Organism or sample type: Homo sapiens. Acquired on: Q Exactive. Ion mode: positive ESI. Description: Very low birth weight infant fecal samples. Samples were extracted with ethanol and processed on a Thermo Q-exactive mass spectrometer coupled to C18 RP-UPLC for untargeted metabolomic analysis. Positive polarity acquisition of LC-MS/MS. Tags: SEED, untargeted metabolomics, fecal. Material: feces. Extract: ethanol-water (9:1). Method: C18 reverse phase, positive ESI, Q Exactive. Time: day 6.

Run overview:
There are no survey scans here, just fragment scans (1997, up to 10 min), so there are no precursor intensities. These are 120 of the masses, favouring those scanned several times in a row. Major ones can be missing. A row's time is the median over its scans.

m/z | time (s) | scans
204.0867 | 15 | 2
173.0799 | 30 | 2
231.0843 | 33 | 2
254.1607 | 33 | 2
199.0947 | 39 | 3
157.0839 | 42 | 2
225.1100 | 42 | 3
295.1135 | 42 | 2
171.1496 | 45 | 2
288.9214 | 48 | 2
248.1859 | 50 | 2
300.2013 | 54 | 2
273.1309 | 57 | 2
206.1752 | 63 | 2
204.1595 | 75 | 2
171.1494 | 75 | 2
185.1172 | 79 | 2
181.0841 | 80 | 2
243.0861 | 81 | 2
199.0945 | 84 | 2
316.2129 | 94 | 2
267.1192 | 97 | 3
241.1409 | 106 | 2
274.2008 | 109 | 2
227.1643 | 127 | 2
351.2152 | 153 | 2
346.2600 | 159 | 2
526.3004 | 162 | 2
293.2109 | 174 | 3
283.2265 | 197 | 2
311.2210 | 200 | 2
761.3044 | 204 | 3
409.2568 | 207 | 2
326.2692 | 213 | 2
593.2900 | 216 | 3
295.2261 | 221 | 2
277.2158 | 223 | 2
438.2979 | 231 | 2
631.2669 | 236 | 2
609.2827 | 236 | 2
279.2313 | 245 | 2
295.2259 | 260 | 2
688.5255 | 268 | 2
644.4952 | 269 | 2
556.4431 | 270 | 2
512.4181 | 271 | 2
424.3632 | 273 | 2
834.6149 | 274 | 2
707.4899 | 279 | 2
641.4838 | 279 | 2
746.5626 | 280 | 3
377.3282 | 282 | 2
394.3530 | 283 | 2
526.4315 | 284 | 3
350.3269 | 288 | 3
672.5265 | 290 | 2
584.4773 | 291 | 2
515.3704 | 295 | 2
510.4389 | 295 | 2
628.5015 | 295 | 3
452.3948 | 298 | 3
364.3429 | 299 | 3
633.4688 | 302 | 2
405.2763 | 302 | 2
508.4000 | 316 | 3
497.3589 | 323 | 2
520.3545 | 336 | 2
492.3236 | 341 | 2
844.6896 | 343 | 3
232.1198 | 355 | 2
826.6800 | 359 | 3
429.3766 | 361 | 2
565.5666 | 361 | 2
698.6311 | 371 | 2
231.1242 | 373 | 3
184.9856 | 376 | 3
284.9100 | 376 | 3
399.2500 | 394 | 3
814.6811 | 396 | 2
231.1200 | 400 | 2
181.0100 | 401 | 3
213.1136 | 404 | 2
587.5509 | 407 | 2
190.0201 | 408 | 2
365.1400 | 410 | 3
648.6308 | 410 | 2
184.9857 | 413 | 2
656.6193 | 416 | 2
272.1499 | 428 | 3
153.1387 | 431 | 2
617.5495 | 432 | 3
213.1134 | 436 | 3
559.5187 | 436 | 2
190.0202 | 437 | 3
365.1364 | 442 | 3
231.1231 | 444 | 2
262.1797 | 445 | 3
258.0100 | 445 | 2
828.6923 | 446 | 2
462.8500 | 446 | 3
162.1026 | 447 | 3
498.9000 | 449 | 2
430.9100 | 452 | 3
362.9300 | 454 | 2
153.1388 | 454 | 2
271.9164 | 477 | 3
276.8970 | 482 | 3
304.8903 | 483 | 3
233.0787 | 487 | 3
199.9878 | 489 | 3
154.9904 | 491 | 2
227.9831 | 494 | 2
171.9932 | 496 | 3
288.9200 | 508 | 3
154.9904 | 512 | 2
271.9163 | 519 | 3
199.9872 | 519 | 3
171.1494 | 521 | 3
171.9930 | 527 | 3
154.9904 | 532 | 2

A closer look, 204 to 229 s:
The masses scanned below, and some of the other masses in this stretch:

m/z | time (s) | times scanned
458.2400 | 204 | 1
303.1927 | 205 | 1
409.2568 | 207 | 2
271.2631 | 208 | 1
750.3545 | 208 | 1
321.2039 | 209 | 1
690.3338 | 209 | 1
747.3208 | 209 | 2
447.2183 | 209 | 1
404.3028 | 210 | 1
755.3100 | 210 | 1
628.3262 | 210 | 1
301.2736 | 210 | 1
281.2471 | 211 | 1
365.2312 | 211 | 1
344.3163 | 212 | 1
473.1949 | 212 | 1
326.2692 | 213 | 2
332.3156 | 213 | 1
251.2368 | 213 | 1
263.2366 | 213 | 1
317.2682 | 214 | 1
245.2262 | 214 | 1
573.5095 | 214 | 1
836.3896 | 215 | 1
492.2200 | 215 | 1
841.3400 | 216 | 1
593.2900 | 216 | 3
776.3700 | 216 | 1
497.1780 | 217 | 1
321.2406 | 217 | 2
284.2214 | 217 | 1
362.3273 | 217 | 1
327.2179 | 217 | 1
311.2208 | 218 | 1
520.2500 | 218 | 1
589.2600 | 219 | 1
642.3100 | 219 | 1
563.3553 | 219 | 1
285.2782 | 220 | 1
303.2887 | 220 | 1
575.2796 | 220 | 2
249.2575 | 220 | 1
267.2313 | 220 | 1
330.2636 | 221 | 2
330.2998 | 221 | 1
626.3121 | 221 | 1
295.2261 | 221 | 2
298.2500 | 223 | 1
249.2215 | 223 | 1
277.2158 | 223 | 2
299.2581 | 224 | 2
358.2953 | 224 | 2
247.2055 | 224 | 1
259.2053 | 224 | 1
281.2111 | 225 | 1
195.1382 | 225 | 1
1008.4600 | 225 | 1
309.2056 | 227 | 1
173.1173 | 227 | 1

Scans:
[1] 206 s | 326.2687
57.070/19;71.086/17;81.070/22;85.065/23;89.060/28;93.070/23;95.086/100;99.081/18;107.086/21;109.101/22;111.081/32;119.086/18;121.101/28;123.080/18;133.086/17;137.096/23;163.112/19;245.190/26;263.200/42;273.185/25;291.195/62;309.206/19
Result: Ion formula probably C19H36NO3+. (p = 0.56).
Assigned peaks: 263.200 = C17H27O2+ | 245.190 = C17H25O+ | 163.112 = C11H15O+ | 137.096 = C9H13O+ | 123.080 = C8H11O+ | 121.101 = C9H13+ | 119.086 = C9H11+ | 111.081 = C7H11O+ | 109.101 = C8H13+ | 107.086 = C8H11+ | 99.081 = C6H11O+ | 95.086 = C7H11+ | 93.070 = C7H9+ | 85.065 = C5H9O+ | 81.070 = C6H9+ | 71.086 = C5H11+ | 57.070 = C4H9+

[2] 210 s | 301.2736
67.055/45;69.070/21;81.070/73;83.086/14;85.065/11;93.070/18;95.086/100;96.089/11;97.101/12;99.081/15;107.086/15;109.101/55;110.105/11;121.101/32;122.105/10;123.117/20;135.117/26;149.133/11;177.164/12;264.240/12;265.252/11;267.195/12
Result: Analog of FA 18:2;O; mass difference +4.0313, +H4. That gives C18H36O3 ([M+H]+). Probably four more hydrogens; the site is not known. The scaffold is a hypothesis.
Assigned peaks: 265.252 = C18H33O+ | 149.133 = C11H17+ | 135.117 = C10H15+ | 123.117 = C9H15+ | 121.101 = C9H13+ | 109.101 = C8H13+ | 107.086 = C8H11+ | 99.081 = C6H11O+ | 97.101 = C7H13+ | 95.086 = C7H11+ | 93.070 = C7H9+ | 85.065 = C5H9O+ | 83.086 = C6H11+ | 81.070 = C6H9+ | 69.070 = C5H9+ | 67.055 = C5H7+

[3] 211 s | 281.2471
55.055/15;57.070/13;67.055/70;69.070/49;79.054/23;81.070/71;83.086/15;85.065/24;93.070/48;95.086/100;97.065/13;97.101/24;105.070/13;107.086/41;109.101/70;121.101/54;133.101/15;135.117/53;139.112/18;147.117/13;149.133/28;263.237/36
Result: Composition C18H33O2+; not identified further. (p = 1.00).
Assigned peaks: 263.237 = C18H31O+ | 149.133 = C11H17+ | 147.117 = C11H15+ | 139.112 = C9H15O+ | 135.117 = C10H15+ | 133.101 = C10H13+ | 121.101 = C9H13+ | 109.101 = C8H13+ | 107.086 = C8H11+ | 105.070 = C8H9+ | 97.101 = C7H13+ | 97.065 = C6H9O+ | 95.086 = C7H11+ | 93.070 = C7H9+ | 85.065 = C5H9O+ | 83.086 = C6H11+ | 81.070 = C6H9+ | 79.054 = C6H7+ | 69.070 = C5H9+ | 67.055 = C5H7+ | 57.070 = C4H9+ | 55.055 = C4H7+

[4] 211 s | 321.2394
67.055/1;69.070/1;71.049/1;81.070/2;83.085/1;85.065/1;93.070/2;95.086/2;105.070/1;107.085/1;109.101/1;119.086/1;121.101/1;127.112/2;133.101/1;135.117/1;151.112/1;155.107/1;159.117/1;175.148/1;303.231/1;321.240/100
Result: Composition C18H34NaO3+; not identified further. This ion alone may not settle the call. (p = 0.92).
Assigned peaks: 321.240 = C18H34NaO3+ (precursor) | 303.231 = C18H32NaO2+ | 175.148 = C13H19+ | 159.117 = C12H15+ | 155.107 = C9H15O2+ | 151.112 = C10H15O+ | 135.117 = C10H15+ | 133.101 = C10H13+ | 127.112 = C8H15O+ | 121.101 = C9H13+ | 119.086 = C9H11+ | 109.101 = C8H13+ | 107.085 = C8H11+ | 105.070 = C8H9+ | 95.086 = C7H11+ | 93.070 = C7H9+ | 85.065 = C5H9O+ | 83.085 = C6H11+ | 81.070 = C6H9+ | 71.049 = C4H7O+ | 69.070 = C5H9+ | 67.055 = C5H7+

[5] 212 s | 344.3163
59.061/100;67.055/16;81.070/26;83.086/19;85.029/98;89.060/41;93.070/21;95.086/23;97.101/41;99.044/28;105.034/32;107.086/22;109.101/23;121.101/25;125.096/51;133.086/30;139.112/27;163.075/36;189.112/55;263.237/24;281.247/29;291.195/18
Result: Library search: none. No formula scored well. Small ions: 121.101 C9H13+, 109.101 C8H13+, 107.086 C8H11+, 97.101 C7H13+, 95.086 C7H11+, 93.070 C7H9+, 89.060 C4H9O2+, 85.029 C4H5O2+, 83.086 C6H11+, 81.070 C6H9+, 67.055 C5H7+, 59.061 C2H7N2+. Often a marker: 89.060 (polyethylene glycol unit); isomers are possible.

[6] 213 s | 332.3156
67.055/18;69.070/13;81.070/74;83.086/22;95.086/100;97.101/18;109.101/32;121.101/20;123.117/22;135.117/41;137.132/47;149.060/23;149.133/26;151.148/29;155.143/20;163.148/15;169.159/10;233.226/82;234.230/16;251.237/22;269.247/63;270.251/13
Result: Likely formula C19H38O3 ([M+NH4]+, ion C19H42NO3+). (p = 0.91).
Assigned peaks: 269.247 = C17H33O2+ | 251.237 = C17H31O+ | 233.226 = C17H29+ | 169.159 = C11H21O+ | 163.148 = C12H19+ | 155.143 = C10H19O+ | 151.148 = C11H19+ | 149.133 = C11H17+ | 137.132 = C10H17+ | 135.117 = C10H15+ | 123.117 = C9H15+ | 121.101 = C9H13+ | 109.101 = C8H13+ | 97.101 = C7H13+ | 95.086 = C7H11+ | 83.086 = C6H11+ | 81.070 = C6H9+ | 69.070 = C5H9+ | 67.055 = C5H7+

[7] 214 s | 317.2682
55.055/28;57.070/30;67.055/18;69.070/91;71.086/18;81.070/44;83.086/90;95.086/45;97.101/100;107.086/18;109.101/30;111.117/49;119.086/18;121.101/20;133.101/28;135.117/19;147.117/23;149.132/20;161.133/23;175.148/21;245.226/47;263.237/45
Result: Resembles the [M+H]+ spectrum of Methyl 12-hydroxyoctadecanoate (CCCCCCC(O)CCCCCCCCCCC(=O)OC, m/z 315.2894); the precursor differs by +O -CH2. Ion C18H37O4+, neutral C18H36O4. The scaffold is a hypothesis.
Assigned peaks: 149.132 = C11H17+ | 135.117 = C10H15+ | 121.101 = C9H13+ | 111.117 = C8H15+ | 109.101 = C8H13+ | 107.086 = C8H11+ | 97.101 = C7H13+ | 95.086 = C7H11+ | 83.086 = C6H11+ | 81.070 = C6H9+ | 71.086 = C5H11+ | 69.070 = C5H9+ | 67.055 = C5H7+ | 57.070 = C4H9+ | 55.055 = C4H7+

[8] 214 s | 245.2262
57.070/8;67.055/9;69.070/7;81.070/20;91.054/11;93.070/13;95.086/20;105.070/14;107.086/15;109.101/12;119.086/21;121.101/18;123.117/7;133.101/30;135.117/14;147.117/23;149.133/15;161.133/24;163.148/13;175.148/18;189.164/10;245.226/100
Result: Composition C18H29+; not identified further. (p = 1.00).
Assigned peaks: 245.226 = C18H29+ (precursor) | 189.164 = C14H21+ | 175.148 = C13H19+ | 163.148 = C12H19+ | 161.133 = C12H17+ | 149.133 = C11H17+ | 147.117 = C11H15+ | 135.117 = C10H15+ | 133.101 = C10H13+ | 123.117 = C9H15+ | 121.101 = C9H13+ | 119.086 = C9H11+ | 109.101 = C8H13+ | 107.086 = C8H11+ | 105.070 = C8H9+ | 95.086 = C7H11+ | 93.070 = C7H9+ | 91.054 = C7H7+ | 81.070 = C6H9+ | 69.070 = C5H9+ | 67.055 = C5H7+ | 57.070 = C4H9+

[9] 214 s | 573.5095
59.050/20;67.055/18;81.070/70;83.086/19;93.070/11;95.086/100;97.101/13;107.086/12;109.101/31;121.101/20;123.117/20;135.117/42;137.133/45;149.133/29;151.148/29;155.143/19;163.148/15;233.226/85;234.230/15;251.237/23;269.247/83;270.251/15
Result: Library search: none. Tentative formulas, best first: C34H69O6+ 0.65. If right, neutral C34H68O6, [M+H]+. Under C34H69O6+: assigned ions: 269.247 C17H33O2+, 251.237 C17H31O+, 233.226 C17H29+, 163.148 C12H19+, 155.143 C10H19O+, 151.148 C11H19+, 149.133 C11H17+, 137.133 C10H17+, 135.117 C10H15+, 123.117 C9H15+, 121.101 C9H13+, 109.101 C8H13+, 107.086 C8H11+, 97.101 C7H13+, 95.086 C7H11+, 93.070 C7H9+, 83.086 C6H11+, 81.070 C6H9+, 67.055 C5H7+, 59.050 C3H7O+.

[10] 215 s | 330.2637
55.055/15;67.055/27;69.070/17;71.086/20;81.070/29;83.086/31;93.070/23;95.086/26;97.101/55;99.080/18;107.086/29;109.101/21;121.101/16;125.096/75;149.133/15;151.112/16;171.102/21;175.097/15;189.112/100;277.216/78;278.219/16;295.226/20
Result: Likely formula C18H32O4 ([M+NH4]+, ion C18H36NO4+). (p = 0.98). Class: Fatty Acyls.
Assigned peaks: 295.226 = C18H31O3+ | 277.216 = C18H29O2+ | 189.112 = C9H17O4+ | 175.097 = C8H15O4+ | 171.102 = C9H15O3+ | 151.112 = C10H15O+ | 149.133 = C11H17+ | 125.096 = C8H13O+ | 121.101 = C9H13+ | 109.101 = C8H13+ | 107.086 = C8H11+ | 99.080 = C6H11O+ | 97.101 = C7H13+ | 95.086 = C7H11+ | 93.070 = C7H9+ | 83.086 = C6H11+ | 81.070 = C6H9+ | 71.086 = C5H11+ | 69.070 = C5H9+ | 67.055 = C5H7+ | 55.055 = C4H7+

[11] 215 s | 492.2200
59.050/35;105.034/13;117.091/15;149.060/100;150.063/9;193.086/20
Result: Likely formula C25H30O9 ([M+NH4]+, ion C25H34NO9+). (p = 0.97). Class: Benzene and substituted derivatives.
Assigned peaks: 193.086 = C11H13O3+ | 149.060 = C9H9O2+ | 117.091 = C6H13O2+ | 105.034 = C7H5O+ | 59.050 = C3H7O+

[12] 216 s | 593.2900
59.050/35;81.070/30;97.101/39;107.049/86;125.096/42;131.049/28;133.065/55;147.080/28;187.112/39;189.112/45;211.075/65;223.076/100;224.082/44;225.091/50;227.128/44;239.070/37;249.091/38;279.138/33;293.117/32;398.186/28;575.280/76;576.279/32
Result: Ion formula probably C38H41O6+. (p = 0.56).
Assigned peaks: 575.280 = C38H39O5+ | 398.186 = C27H26O3+• | 293.117 = C19H17O3+ | 279.138 = C19H19O2+ | 249.091 = C17H13O2+ | 239.070 = C15H11O3+ | 227.128 = C12H19O4+ | 225.091 = C15H13O2+ | 224.082 = C15H12O2+• | 223.076 = C15H11O2+ | 211.075 = C14H11O2+ | 189.112 = C9H17O4+ | 187.112 = C13H15O+ | 147.080 = C10H11O+ | 133.065 = C9H9O+ | 131.049 = C9H7O+ | 125.096 = C8H13O+ | 107.049 = C7H7O+ | 97.101 = C7H13+ | 81.070 = C6H9+ | 59.050 = C3H7O+

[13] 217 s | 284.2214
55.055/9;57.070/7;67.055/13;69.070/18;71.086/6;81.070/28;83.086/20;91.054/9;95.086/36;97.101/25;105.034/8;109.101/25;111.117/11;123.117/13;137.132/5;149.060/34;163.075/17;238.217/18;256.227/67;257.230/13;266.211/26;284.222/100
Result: Composition C16H30NO3+; not identified further. (p = 0.96).
Assigned peaks: 284.222 = C16H30NO3+ (precursor) | 266.211 = C16H28NO2+ | 256.227 = C15H30NO2+ | 238.217 = C15H28NO+ | 149.060 = C9H9O2+ | 137.132 = C10H17+ | 123.117 = C9H15+ | 111.117 = C8H15+ | 109.101 = C8H13+ | 105.034 = C7H5O+ | 97.101 = C7H13+ | 95.086 = C7H11+ | 91.054 = C7H7+ | 83.086 = C6H11+ | 81.070 = C6H9+ | 71.086 = C5H11+ | 69.070 = C5H9+ | 67.055 = C5H7+ | 57.070 = C4H9+ | 55.055 = C4H7+

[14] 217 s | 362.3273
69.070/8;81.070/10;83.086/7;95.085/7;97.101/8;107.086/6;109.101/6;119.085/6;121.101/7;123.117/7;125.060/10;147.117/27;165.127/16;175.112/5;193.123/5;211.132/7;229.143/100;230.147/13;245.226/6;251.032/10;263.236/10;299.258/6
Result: Ion formula probably C20H44NO4+. A better scan would help confirm this. Much of the strong signal is not assigned to this ion.

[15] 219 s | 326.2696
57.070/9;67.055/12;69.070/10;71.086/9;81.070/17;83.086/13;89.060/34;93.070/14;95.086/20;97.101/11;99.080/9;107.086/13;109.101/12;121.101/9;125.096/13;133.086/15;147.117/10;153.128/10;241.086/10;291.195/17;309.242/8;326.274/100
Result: Composition C19H36NO3+; not identified further. (p = 0.99).
Assigned peaks: 309.242 = C19H33O3+ | 153.128 = C10H17O+ | 147.117 = C11H15+ | 125.096 = C8H13O+ | 121.101 = C9H13+ | 109.101 = C8H13+ | 107.086 = C8H11+ | 99.080 = C6H11O+ | 97.101 = C7H13+ | 95.086 = C7H11+ | 93.070 = C7H9+ | 83.086 = C6H11+ | 81.070 = C6H9+ | 71.086 = C5H11+ | 69.070 = C5H9+ | 67.055 = C5H7+ | 57.070 = C4H9+

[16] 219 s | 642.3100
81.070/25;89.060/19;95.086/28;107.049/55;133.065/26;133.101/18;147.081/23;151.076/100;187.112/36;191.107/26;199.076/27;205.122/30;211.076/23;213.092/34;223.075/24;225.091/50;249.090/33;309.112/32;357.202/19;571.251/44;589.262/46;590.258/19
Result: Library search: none. Tentative formulas, best first: C31H48NO13+ 0.17. Small ions: 133.101 C10H13+, 95.086 C7H11+, 89.060 C4H9O2+, 81.070 C6H9+. Often a marker: 89.060 (polyethylene glycol unit); isomers are possible.

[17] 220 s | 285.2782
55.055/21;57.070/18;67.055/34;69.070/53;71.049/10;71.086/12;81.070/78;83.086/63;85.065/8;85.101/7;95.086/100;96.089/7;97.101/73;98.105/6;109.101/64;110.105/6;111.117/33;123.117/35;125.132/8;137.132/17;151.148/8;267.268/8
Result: Composition C18H37O2+; not identified further. (p = 1.00). Class: Fatty Acyls.
Assigned peaks: 267.268 = C18H35O+ | 151.148 = C11H19+ | 137.132 = C10H17+ | 125.132 = C9H17+ | 123.117 = C9H15+ | 111.117 = C8H15+ | 109.101 = C8H13+ | 97.101 = C7H13+ | 95.086 = C7H11+ | 85.101 = C6H13+ | 85.065 = C5H9O+ | 83.086 = C6H11+ | 81.070 = C6H9+ | 71.086 = C5H11+ | 71.049 = C4H7O+ | 69.070 = C5H9+ | 67.055 = C5H7+ | 57.070 = C4H9+ | 55.055 = C4H7+

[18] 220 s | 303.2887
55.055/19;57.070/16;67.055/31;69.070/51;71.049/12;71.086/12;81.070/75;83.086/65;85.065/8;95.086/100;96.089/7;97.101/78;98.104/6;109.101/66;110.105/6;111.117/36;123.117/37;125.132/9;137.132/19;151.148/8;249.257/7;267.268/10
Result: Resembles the [M+H-H2O]+ spectrum of 9,10-Dihydroxystearic acid (CCCCCCCCC(O)C(O)CCCCCCCC(=O)O, m/z 299.2581); the precursor differs by +H4. That gives C18H39O3+. Most simply four more hydrogens, position undetermined. Treat the relationship as a lead only.
Assigned peaks: 267.268 = C18H35O+ | 249.257 = C18H33+ | 151.148 = C11H19+ | 137.132 = C10H17+ | 123.117 = C9H15+ | 111.117 = C8H15+ | 109.101 = C8H13+ | 97.101 = C7H13+ | 95.086 = C7H11+ | 83.086 = C6H11+ | 81.070 = C6H9+ | 71.086 = C5H11+ | 69.070 = C5H9+ | 67.055 = C5H7+ | 57.070 = C4H9+ | 55.055 = C4H7+

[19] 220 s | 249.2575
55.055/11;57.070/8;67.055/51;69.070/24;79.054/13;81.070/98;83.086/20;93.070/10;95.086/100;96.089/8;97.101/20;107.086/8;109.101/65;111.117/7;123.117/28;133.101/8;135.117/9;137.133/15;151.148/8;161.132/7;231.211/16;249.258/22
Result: Composition C18H33+; not identified further. (p = 1.00).
Assigned peaks: 249.258 = C18H33+ (precursor) | 151.148 = C11H19+ | 137.133 = C10H17+ | 135.117 = C10H15+ | 123.117 = C9H15+ | 111.117 = C8H15+ | 109.101 = C8H13+ | 107.086 = C8H11+ | 97.101 = C7H13+ | 95.086 = C7H11+ | 93.070 = C7H9+ | 83.086 = C6H11+ | 81.070 = C6H9+ | 79.054 = C6H7+ | 69.070 = C5H9+ | 67.055 = C5H7+ | 57.070 = C4H9+ | 55.055 = C4H7+

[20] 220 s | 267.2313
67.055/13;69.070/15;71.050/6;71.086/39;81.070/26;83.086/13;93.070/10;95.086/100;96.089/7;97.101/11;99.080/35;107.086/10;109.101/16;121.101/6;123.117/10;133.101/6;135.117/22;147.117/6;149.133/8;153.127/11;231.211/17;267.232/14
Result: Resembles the [M+H-H2O]+ spectrum of FA 18:2;O (m/z 279.2319); the precursor differs by -C. Ion formula C17H31O2+. Treat the relationship as a lead only.
Assigned peaks: 267.232 = C17H31O2+ (precursor) | 231.211 = C17H27+ | 153.127 = C10H17O+ | 149.133 = C11H17+ | 135.117 = C10H15+ | 133.101 = C10H13+ | 123.117 = C9H15+ | 121.101 = C9H13+ | 109.101 = C8H13+ | 107.086 = C8H11+ | 99.080 = C6H11O+ | 97.101 = C7H13+ | 95.086 = C7H11+ | 93.070 = C7H9+ | 83.086 = C6H11+ | 81.070 = C6H9+ | 71.086 = C5H11+ | 69.070 = C5H9+ | 67.055 = C5H7+

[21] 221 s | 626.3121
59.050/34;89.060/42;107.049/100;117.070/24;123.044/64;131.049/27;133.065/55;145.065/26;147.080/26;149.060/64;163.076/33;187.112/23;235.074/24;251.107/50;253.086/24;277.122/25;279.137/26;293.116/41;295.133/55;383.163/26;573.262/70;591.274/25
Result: Ion formula probably C27H44N7O10+. The call may need more than this one scan. (p = 0.66).
Assigned peaks: 591.274 = C27H39N6O9+ | 295.133 = C19H19O3+ | 277.122 = C19H17O2+ | 253.086 = C16H13O3+ | 251.107 = C17H15O2+ | 187.112 = C13H15O+ | 163.076 = C10H11O2+ | 149.060 = C9H9O2+ | 147.080 = C10H11O+ | 145.065 = C10H9O+ | 133.065 = C9H9O+ | 131.049 = C9H7O+ | 123.044 = C7H7O2+ | 117.070 = C9H9+ | 107.049 = C7H7O+ | 89.060 = C4H9O2+ | 59.050 = C3H7O+

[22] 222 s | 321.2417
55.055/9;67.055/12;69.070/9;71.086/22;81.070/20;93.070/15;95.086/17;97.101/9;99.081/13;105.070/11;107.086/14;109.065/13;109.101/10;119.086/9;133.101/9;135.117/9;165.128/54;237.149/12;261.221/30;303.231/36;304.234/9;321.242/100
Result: Composition C20H33O3+; not identified further. (p = 1.00).
Assigned peaks: 321.242 = C20H33O3+ (precursor) | 303.231 = C20H31O2+ | 261.221 = C18H29O+ | 237.149 = C14H21O3+ | 165.128 = C11H17O+ | 135.117 = C10H15+ | 133.101 = C10H13+ | 119.086 = C9H11+ | 109.101 = C8H13+ | 109.065 = C7H9O+ | 107.086 = C8H11+ | 105.070 = C8H9+ | 99.081 = C6H11O+ | 97.101 = C7H13+ | 95.086 = C7H11+ | 93.070 = C7H9+ | 81.070 = C6H9+ | 71.086 = C5H11+ | 69.070 = C5H9+ | 67.055 = C5H7+ | 55.055 = C4H7+

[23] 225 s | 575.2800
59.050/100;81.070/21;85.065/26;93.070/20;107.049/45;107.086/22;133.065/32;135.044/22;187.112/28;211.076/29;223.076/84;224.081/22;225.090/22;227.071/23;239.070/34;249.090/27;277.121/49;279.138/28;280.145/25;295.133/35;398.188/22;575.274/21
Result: Ion formula probably C38H39O5+. A better scan would help confirm this. (p = 0.59).
Assigned peaks: 575.274 = C38H39O5+ (precursor) | 398.188 = C27H26O3+• | 295.133 = C19H19O3+ | 280.145 = C19H20O2+• | 279.138 = C19H19O2+ | 277.121 = C19H17O2+ | 249.090 = C17H13O2+ | 239.070 = C15H11O3+ | 227.071 = C14H11O3+ | 225.090 = C15H13O2+ | 223.076 = C15H11O2+ | 211.076 = C14H11O2+ | 187.112 = C13H15O+ | 135.044 = C8H7O2+ | 133.065 = C9H9O+ | 107.086 = C8H11+ | 107.049 = C7H7O+ | 93.070 = C7H9+ | 85.065 = C5H9O+ | 81.070 = C6H9+ | 59.050 = C3H7O+

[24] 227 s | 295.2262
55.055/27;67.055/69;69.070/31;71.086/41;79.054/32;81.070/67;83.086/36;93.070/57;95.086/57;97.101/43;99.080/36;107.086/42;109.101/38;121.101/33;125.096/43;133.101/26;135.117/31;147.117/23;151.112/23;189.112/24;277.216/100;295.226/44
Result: Comes out with scan 10, and the two masses fit one molecule, C18H32O4, as [M+NH4]+ there and [M+H-H2O]+ here. That would make the ion C18H31O3+.
Assigned peaks: 295.226 = C18H31O3+ (precursor) | 277.216 = C18H29O2+ | 151.112 = C10H15O+ | 147.117 = C11H15+ | 135.117 = C10H15+ | 133.101 = C10H13+ | 125.096 = C8H13O+ | 121.101 = C9H13+ | 109.101 = C8H13+ | 107.086 = C8H11+ | 99.080 = C6H11O+ | 97.101 = C7H13+ | 95.086 = C7H11+ | 93.070 = C7H9+ | 83.086 = C6H11+ | 81.070 = C6H9+ | 79.054 = C6H7+ | 71.086 = C5H11+ | 69.070 = C5H9+ | 67.055 = C5H7+ | 55.055 = C4H7+

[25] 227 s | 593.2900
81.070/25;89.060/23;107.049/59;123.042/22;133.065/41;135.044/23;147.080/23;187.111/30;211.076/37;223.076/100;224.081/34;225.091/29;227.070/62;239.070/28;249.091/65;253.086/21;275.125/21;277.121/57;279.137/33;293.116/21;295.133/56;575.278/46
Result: Ion formula probably C38H41O6+. (p = 0.56).
Assigned peaks: 575.278 = C38H39O5+ | 295.133 = C19H19O3+ | 293.116 = C19H17O3+ | 279.137 = C19H19O2+ | 277.121 = C19H17O2+ | 253.086 = C16H13O3+ | 249.091 = C17H13O2+ | 239.070 = C15H11O3+ | 227.070 = C14H11O3+ | 225.091 = C15H13O2+ | 223.076 = C15H11O2+ | 211.076 = C14H11O2+ | 187.111 = C13H15O+ | 147.080 = C10H11O+ | 135.044 = C8H7O2+ | 133.065 = C9H9O+ | 107.049 = C7H7O+ | 81.070 = C6H9+

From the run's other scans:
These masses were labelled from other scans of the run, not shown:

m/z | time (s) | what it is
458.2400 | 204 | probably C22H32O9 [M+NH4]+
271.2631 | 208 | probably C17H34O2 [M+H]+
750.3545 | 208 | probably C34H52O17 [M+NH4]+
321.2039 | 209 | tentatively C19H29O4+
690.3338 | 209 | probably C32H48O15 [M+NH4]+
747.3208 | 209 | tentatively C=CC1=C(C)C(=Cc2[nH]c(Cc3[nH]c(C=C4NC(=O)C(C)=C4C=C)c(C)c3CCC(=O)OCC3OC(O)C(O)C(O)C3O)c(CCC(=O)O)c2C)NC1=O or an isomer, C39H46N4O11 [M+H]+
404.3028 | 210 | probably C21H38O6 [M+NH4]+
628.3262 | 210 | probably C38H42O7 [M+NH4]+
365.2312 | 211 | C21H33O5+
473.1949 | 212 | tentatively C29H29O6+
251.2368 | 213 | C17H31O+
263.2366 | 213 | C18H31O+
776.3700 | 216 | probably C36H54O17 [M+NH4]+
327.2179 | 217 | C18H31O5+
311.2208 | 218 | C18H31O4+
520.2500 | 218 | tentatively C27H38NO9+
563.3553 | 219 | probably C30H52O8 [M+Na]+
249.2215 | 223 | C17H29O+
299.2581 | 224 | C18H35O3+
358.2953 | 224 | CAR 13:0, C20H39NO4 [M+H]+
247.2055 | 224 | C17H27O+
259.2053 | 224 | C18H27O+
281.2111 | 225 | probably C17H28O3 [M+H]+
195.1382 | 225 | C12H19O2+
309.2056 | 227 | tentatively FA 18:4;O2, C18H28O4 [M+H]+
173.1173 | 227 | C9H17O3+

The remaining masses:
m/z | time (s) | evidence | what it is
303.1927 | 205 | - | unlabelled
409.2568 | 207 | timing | probably [M+Na]+ of the molecule that gives 404.3028 (C21H38O6)
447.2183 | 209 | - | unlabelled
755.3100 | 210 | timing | probably [M+Na]+ of the molecule that gives 750.3545 (C34H52O17)
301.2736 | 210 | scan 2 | probably C18H36O3 [M+H]+
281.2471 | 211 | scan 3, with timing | probably [M+H-2H2O]+ of the molecule that gives 317.2682 (C18H36O4)
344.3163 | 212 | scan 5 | unlabelled
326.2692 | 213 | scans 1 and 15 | tentatively C19H36NO3+
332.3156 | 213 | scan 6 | probably C19H38O3 [M+NH4]+
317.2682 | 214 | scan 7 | probably C18H36O4 [M+H]+
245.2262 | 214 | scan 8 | C18H29+
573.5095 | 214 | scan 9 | unlabelled
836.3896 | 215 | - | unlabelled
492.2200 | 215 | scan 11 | probably C25H30O9 [M+NH4]+
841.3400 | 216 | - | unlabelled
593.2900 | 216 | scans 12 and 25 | tentatively C38H41O6+
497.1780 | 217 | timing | probably [M+Na]+ of the molecule that gives 492.2200 (C25H30O9)
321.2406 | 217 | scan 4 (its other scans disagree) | probably C18H34NaO3+
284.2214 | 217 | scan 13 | C16H30NO3+
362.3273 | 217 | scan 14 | tentatively C20H44NO4+ (the spectrum may be mixed)
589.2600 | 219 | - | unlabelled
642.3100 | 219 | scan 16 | unlabelled
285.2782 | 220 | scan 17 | C18H37O2+
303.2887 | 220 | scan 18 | C18H39O3+
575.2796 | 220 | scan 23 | tentatively C38H39O5+
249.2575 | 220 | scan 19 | C18H33+
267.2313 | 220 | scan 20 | C17H31O2+
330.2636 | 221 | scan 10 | probably C18H32O4 [M+NH4]+
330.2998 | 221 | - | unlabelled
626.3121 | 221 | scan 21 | tentatively C27H44N7O10+
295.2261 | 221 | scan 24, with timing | probably [M+H-H2O]+ of the molecule that gives 330.2636 (C18H32O4)
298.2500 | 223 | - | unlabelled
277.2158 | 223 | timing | probably [M+H-2H2O]+ of the molecule that gives 330.2636 (C18H32O4)
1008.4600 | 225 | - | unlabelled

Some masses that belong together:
- At 208 s, 2 masses probably come from one molecule, C34H52O17: 750.3545 [M+NH4]+ and 755.3100 [M+Na]+.
- At 210 s, 2 masses probably come from one molecule, C21H38O6: 404.3028 [M+NH4]+ and 409.2568 [M+Na]+.
- At 214 s, 2 masses probably come from one molecule, C18H36O4: 317.2682 [M+H]+ and 281.2471 [M+H-2H2O]+.
- At 215 s, 2 masses probably come from one molecule, C25H30O9: 492.2200 [M+NH4]+ and 497.1780 [M+Na]+.
- At 221 s, 3 masses probably come from one molecule, C18H32O4: 330.2636 [M+NH4]+, 295.2261 [M+H-H2O]+ and 277.2158 [M+H-2H2O]+.